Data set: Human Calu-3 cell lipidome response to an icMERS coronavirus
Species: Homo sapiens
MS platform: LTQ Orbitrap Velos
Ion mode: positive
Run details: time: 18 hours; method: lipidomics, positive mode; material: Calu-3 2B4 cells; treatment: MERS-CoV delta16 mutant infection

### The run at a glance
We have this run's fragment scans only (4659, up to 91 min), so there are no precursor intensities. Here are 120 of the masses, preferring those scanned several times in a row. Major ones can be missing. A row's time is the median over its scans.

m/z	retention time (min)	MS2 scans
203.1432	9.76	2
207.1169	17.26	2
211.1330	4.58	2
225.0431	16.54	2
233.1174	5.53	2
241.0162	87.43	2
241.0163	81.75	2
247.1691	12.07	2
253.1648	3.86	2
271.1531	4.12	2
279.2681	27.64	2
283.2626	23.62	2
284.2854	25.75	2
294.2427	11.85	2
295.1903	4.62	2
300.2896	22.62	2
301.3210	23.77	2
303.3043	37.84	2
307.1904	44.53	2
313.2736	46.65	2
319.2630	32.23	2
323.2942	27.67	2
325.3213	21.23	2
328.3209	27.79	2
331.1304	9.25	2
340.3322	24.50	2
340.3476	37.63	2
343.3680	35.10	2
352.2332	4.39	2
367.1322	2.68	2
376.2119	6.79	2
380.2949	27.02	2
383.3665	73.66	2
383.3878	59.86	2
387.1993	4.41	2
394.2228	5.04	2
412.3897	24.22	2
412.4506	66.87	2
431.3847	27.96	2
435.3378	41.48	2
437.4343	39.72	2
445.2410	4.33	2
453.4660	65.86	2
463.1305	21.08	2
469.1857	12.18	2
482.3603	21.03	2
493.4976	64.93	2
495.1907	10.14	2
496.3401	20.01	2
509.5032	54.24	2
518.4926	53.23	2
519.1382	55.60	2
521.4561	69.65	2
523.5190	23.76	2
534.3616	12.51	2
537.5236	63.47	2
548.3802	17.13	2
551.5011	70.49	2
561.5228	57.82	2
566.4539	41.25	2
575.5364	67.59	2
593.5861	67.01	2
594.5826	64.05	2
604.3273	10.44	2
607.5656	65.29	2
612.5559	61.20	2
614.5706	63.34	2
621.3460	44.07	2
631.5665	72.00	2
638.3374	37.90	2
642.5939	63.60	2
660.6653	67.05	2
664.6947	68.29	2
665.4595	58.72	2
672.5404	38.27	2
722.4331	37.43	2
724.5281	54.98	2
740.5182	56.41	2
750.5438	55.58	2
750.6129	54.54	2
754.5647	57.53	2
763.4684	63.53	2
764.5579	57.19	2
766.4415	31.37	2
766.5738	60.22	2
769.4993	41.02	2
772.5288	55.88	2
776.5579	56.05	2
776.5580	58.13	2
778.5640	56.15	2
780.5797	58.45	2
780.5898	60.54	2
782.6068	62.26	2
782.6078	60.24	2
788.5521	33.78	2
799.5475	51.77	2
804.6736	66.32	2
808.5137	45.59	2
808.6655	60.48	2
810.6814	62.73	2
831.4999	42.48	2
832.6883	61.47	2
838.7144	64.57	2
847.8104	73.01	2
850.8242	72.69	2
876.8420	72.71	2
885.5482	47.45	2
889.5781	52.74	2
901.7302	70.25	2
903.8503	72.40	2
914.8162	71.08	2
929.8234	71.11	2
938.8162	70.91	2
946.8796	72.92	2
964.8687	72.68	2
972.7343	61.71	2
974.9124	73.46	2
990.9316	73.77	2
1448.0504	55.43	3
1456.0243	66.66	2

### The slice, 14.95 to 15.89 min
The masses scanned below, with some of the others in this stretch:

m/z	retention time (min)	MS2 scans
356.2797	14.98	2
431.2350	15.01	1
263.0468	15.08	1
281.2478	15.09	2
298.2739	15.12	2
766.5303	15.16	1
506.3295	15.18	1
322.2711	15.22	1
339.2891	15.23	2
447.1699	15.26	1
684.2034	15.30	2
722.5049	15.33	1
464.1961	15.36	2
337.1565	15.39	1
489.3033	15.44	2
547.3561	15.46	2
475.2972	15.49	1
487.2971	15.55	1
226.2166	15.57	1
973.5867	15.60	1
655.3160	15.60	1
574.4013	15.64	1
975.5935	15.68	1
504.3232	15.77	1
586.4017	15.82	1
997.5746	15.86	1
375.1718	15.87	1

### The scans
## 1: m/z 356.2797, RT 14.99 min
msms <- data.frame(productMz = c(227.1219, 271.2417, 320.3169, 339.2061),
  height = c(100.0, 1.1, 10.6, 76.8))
The ion is C20H38NO4+. This scan alone may not settle the call. Much of the strong signal is not assigned to this ion.

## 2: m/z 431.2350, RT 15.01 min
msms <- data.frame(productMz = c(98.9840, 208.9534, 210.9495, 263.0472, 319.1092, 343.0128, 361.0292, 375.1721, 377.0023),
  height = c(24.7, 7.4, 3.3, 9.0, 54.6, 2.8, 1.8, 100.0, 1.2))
Neutral losses: C4H8 to 375.1721. Candidate ion formulas, none certain: C25H36O4P+, score 0.24. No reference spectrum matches.

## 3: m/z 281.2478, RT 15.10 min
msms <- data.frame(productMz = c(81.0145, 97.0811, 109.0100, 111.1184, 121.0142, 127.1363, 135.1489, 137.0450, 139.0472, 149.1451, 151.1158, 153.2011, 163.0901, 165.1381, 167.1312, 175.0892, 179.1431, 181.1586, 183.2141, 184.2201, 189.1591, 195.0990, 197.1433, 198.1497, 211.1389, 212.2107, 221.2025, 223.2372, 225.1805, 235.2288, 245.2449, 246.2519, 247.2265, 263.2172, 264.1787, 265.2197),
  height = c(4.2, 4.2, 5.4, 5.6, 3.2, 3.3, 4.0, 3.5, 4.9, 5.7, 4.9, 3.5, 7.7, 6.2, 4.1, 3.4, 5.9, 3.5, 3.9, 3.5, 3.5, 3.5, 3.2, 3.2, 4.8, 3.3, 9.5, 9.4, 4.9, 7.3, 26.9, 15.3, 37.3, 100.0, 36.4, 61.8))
The ion is C18H33O2+. This scan alone may not settle the call. Much of the strong signal is not assigned to this ion.

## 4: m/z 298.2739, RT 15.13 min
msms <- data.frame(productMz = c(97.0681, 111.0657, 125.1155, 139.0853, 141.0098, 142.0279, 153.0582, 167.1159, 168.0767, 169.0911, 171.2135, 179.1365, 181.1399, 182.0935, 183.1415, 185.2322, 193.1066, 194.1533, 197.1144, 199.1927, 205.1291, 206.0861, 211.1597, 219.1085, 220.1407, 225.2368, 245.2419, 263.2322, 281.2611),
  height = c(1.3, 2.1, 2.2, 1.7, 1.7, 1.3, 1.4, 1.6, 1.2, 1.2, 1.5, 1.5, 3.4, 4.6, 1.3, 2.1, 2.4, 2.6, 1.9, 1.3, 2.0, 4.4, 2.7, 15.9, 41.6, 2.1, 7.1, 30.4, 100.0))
Tentative composition C18H36NO2+. Much of the strong signal is not assigned to this ion.

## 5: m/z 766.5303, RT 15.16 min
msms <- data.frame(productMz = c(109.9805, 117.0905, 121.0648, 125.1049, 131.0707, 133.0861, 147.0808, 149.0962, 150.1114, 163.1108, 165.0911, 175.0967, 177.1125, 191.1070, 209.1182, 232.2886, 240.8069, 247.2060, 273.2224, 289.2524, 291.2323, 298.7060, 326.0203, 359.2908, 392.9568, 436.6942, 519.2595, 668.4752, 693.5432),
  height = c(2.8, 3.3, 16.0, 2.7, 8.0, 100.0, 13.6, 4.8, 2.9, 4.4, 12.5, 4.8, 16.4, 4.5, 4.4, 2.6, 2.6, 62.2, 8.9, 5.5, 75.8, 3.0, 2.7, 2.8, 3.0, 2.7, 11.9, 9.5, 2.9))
Tentatively CCCCCCCCCc1ccc(OCCOCCOCCOCCOCCOCCOCCOCCOCCOCCOCCOCCO)cc1 or a related isomer (C39H72O13, [M+NH4]+). Likely class: Phenol ethers.
Chance of each structure for C39H72O13 [M+NH4]+: CCCCCCCCCc1ccc(OCCOCCOCCOCCOCCOCCOCCOCCOCCOCCOCCOCCO)cc1: 0.36 | CCC(C)CCC(CC)c1ccc(OCCOCCOCCOCCOCCOCCOCCOCCOCCOCCOCCOCCO)cc1: 0.04 | CCCCCCC(C)(C)c1ccc(OCCOCCOCCOCCOCCOCCOCCOCCOCCOCCOCCOCCO)cc1: 0.03 | none of these: 0.57
Peak assignments: 121.0648: C8H9O+ | 131.0707: C6H11O3+ | 133.0861: C6H13O3+ | 147.0808: C10H11O+ | 149.0962: C10H13O+ | 165.0911: C10H13O2+ | 175.0967: C8H15O4+ | 177.1125: C8H17O4+ | 191.1070: C12H15O2+ | 209.1182: C12H17O3+ | 247.2060: C17H27O+ | 273.2224: C19H29O+ | 289.2524: C20H33O+ | 291.2323: C19H31O2+ | 668.4752: C37H66NO9+

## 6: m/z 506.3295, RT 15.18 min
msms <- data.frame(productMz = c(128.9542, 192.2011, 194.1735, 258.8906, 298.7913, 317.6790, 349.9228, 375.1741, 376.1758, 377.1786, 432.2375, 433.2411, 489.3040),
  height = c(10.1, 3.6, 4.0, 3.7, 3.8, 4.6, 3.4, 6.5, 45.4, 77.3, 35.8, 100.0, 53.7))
Neutral losses: NH3 to 489.3040. Candidate ion formulas, none certain: C29H48NO4S+, score 0.51; C32H45ClN3+, score 0.16. Assuming C29H48NO4S+: assigned product ions: 489.3040 C29H45O4S+, 433.2411 C25H37O4S+, 377.1786 C21H29O4S+. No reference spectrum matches.

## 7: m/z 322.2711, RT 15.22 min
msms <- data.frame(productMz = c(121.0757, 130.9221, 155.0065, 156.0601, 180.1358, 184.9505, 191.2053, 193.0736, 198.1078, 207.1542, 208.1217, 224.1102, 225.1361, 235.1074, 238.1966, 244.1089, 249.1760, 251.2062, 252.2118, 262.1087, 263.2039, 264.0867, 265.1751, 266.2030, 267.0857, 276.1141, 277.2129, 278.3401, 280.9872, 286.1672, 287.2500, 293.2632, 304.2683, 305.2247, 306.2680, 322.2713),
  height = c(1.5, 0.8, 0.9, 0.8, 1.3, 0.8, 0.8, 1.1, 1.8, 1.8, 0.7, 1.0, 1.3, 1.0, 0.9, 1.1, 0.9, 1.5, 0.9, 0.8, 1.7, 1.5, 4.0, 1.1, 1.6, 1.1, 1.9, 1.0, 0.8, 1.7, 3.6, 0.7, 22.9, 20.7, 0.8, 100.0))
Tentative composition C18H37NNaO2+. This ion alone may not settle the call.

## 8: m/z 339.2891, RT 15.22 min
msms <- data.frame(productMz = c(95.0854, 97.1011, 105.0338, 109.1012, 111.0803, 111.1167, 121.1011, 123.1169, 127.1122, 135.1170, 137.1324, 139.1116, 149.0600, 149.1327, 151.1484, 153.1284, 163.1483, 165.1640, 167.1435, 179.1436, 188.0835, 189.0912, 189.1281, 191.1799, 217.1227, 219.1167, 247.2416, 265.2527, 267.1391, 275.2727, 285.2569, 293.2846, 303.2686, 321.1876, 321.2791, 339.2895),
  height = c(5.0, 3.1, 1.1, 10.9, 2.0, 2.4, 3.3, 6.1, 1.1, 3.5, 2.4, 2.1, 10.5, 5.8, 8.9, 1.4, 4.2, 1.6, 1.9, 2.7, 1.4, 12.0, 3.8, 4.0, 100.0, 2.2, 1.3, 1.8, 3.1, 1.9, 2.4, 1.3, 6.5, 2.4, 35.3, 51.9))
The ion is C21H39O3+.

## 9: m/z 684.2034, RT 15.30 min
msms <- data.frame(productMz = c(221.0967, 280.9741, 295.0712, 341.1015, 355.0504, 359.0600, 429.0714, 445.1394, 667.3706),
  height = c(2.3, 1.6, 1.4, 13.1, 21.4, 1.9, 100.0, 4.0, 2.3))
Likely siloxane background ion. This scan alone may not settle the call.

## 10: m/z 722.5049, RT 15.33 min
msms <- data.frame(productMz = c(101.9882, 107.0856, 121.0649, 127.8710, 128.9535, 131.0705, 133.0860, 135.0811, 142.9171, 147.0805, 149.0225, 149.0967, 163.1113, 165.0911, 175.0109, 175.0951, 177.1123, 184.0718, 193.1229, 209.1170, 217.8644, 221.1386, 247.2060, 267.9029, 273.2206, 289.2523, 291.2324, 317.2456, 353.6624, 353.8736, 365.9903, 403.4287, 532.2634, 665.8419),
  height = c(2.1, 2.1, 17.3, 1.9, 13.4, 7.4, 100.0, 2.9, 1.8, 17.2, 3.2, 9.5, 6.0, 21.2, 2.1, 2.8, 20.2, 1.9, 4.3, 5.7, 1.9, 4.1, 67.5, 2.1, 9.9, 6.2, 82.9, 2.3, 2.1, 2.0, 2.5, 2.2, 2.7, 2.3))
Tentatively CCCCCCCCCc1ccc(OCCOCCOCCOCCOCCOCCOCCOCCOCCOCCOCCO)cc1 or a related isomer (C37H68O12, [M+NH4]+). Likely class: Phenol ethers.
Chance of each structure for C37H68O12 [M+NH4]+: CCCCCCCCCc1ccc(OCCOCCOCCOCCOCCOCCOCCOCCOCCOCCOCCO)cc1: 0.39 | CCCCCCC(C)(C)c1ccc(OCCOCCOCCOCCOCCOCCOCCOCCOCCOCCOCCO)cc1: 0.05 | CCC(C)CCC(CC)c1ccc(OCCOCCOCCOCCOCCOCCOCCOCCOCCOCCOCCO)cc1: 0.05 | CCCCCC(C)(CC)c1ccc(OCCOCCOCCOCCOCCOCCOCCOCCOCCOCCOCCO)cc1: 0.04 | none of these: 0.47
Peak assignments: 121.0649: C8H9O+ | 131.0705: C6H11O3+ | 133.0860: C6H13O3+ | 147.0805: C10H11O+ | 149.0967: C10H13O+ | 163.1113: C11H15O+ | 165.0911: C10H13O2+ | 177.1123: C8H17O4+ | 193.1229: C12H17O2+ | 209.1170: C12H17O3+ | 221.1386: C10H21O5+ | 247.2060: C17H27O+ | 273.2206: C19H29O+ | 289.2523: C20H33O+ | 291.2324: C19H31O2+

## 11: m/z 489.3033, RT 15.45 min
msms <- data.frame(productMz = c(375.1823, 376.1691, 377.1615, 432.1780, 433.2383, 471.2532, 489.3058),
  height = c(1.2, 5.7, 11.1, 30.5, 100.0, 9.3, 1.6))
Tentative composition C29H44O4P+. What was isolated is the M+2 isotope of that ion.

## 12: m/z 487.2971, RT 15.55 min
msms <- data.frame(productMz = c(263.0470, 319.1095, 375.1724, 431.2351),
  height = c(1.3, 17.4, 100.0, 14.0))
Tentatively CC(C)(C)c1cc2c(c(C(C)(C)C)c1)OP(=O)(O)Oc1c(cc(C(C)(C)C)cc1C(C)(C)C)C2 (C29H43O4P, [M+H]+). Likely class: Organic phosphoric acids and derivatives.
Chance of each structure for C29H43O4P [M+H]+: CC(C)(C)c1cc2c(c(C(C)(C)C)c1)OP(=O)(O)Oc1c(cc(C(C)(C)C)cc1C(C)(C)C)C2: 0.54 | CC(C)(C)c1ccc2c(C(C)(C)C)c1Cc1c(C(C)(C)C)ccc(c1C(C)(C)C)OP(=O)(O)O2: 0.04 | COP1(=O)Oc2c(cc(C(C)(C)C)cc2C(C)(C)C)-c2cc(C(C)(C)C)cc(C(C)(C)C)c2O1: 0.04 | CC(C)(C)c1cc2c(c(C(C)(C)C)c1)Cc1c(cc(C(C)(C)C)cc1C(C)(C)C)OP(=O)(O)O2: 0.04 | none of these: 0.34
Peak assignments: 319.1095: C17H20O4P+ loss of C12H24 | 375.1724: C21H28O4P+ loss of C8H16 | 431.2351: C25H36O4P+ loss of C4H8

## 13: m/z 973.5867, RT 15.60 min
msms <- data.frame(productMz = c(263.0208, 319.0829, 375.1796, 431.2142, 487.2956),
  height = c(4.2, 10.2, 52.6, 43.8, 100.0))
Tentative composition C58H87O8P2+. This scan alone may not settle the call.

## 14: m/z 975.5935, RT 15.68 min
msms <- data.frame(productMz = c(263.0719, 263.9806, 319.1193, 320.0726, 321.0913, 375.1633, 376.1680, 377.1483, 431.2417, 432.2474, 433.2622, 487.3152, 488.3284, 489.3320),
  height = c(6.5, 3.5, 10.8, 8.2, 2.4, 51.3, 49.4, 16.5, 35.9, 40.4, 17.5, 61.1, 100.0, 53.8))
Tentative composition C58H87O8P2+. What was isolated is the M+2 isotope of that ion.

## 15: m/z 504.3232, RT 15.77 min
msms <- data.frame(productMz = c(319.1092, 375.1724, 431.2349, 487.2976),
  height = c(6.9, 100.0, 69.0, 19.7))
Tentative composition C29H47NO4P+.
Chance of each structure for C29H43O4P [M+NH4]+: CC(C)(C)c1cc2c(c(C(C)(C)C)c1)OP(=O)(O)Oc1c(cc(C(C)(C)C)cc1C(C)(C)C)C2: 0.47 | none of these: 0.53
Peak assignments: 319.1092: C17H20O4P+ loss of C12H27N | 375.1724: C21H28O4P+ loss of C8H19N | 431.2349: C25H36O4P+ loss of C4H11N | 487.2976: C29H44O4P+ loss of NH3

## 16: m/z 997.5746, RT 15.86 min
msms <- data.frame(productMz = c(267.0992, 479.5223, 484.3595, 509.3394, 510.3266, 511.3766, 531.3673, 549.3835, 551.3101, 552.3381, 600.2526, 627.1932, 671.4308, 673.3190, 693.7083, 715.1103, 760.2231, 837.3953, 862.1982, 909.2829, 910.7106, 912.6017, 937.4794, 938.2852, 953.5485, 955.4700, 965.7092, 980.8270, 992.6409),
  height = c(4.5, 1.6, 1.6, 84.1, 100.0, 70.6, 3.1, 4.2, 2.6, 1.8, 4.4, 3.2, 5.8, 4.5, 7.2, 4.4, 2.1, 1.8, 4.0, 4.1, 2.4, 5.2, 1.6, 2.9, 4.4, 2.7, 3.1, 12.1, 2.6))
Tentative composition C52H87N2O12S2+. What was isolated is the M+2 isotope of that ion.

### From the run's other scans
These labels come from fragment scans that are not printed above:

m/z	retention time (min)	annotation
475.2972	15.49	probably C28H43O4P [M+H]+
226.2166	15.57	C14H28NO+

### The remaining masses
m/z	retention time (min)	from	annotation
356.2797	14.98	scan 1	probably C20H38NO4+ (the spectrum may be mixed)
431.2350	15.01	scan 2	unknown
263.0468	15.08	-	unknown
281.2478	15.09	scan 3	probably C18H33O2+ (the spectrum may be mixed)
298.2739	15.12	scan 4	tentatively C18H36NO2+ (the spectrum may be mixed)
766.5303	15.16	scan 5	tentatively CCCCCCCCCc1ccc(OCCOCCOCCOCCOCCOCCOCCOCCOCCOCCOCCOCCO)cc1 or an isomer, C39H72O13 [M+NH4]+, usually a lab contaminant
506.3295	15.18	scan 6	unknown
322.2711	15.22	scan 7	tentatively C18H37NNaO2+
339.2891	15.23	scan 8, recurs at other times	probably C21H39O3+ (perhaps background, or a peak's tail)
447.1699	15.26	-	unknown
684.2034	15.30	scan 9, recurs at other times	probably a siloxane background ion (perhaps background, or a peak's tail)
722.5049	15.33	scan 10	tentatively CCCCCCCCCc1ccc(OCCOCCOCCOCCOCCOCCOCCOCCOCCOCCOCCO)cc1 or an isomer, C37H68O12 [M+NH4]+, usually a lab contaminant
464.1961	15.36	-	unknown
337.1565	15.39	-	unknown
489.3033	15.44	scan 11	perhaps an isotope peak of C29H44O4P+
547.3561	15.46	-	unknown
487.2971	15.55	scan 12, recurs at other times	tentatively CC(C)(C)c1cc2c(c(C(C)(C)C)c1)OP(=O)(O)Oc1c(cc(C(C)(C)C)cc1C(C)(C)C)C2, C29H43O4P [M+H]+, usually a lab contaminant (perhaps background, or a peak's tail)
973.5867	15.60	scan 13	tentatively C58H87O8P2+
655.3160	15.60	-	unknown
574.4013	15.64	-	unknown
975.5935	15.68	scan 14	perhaps an isotope peak of C58H87O8P2+
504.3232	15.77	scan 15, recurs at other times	tentatively C29H47NO4P+ (perhaps background, or a peak's tail)
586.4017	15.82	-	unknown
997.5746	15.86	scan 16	perhaps an isotope peak of C52H87N2O12S2+
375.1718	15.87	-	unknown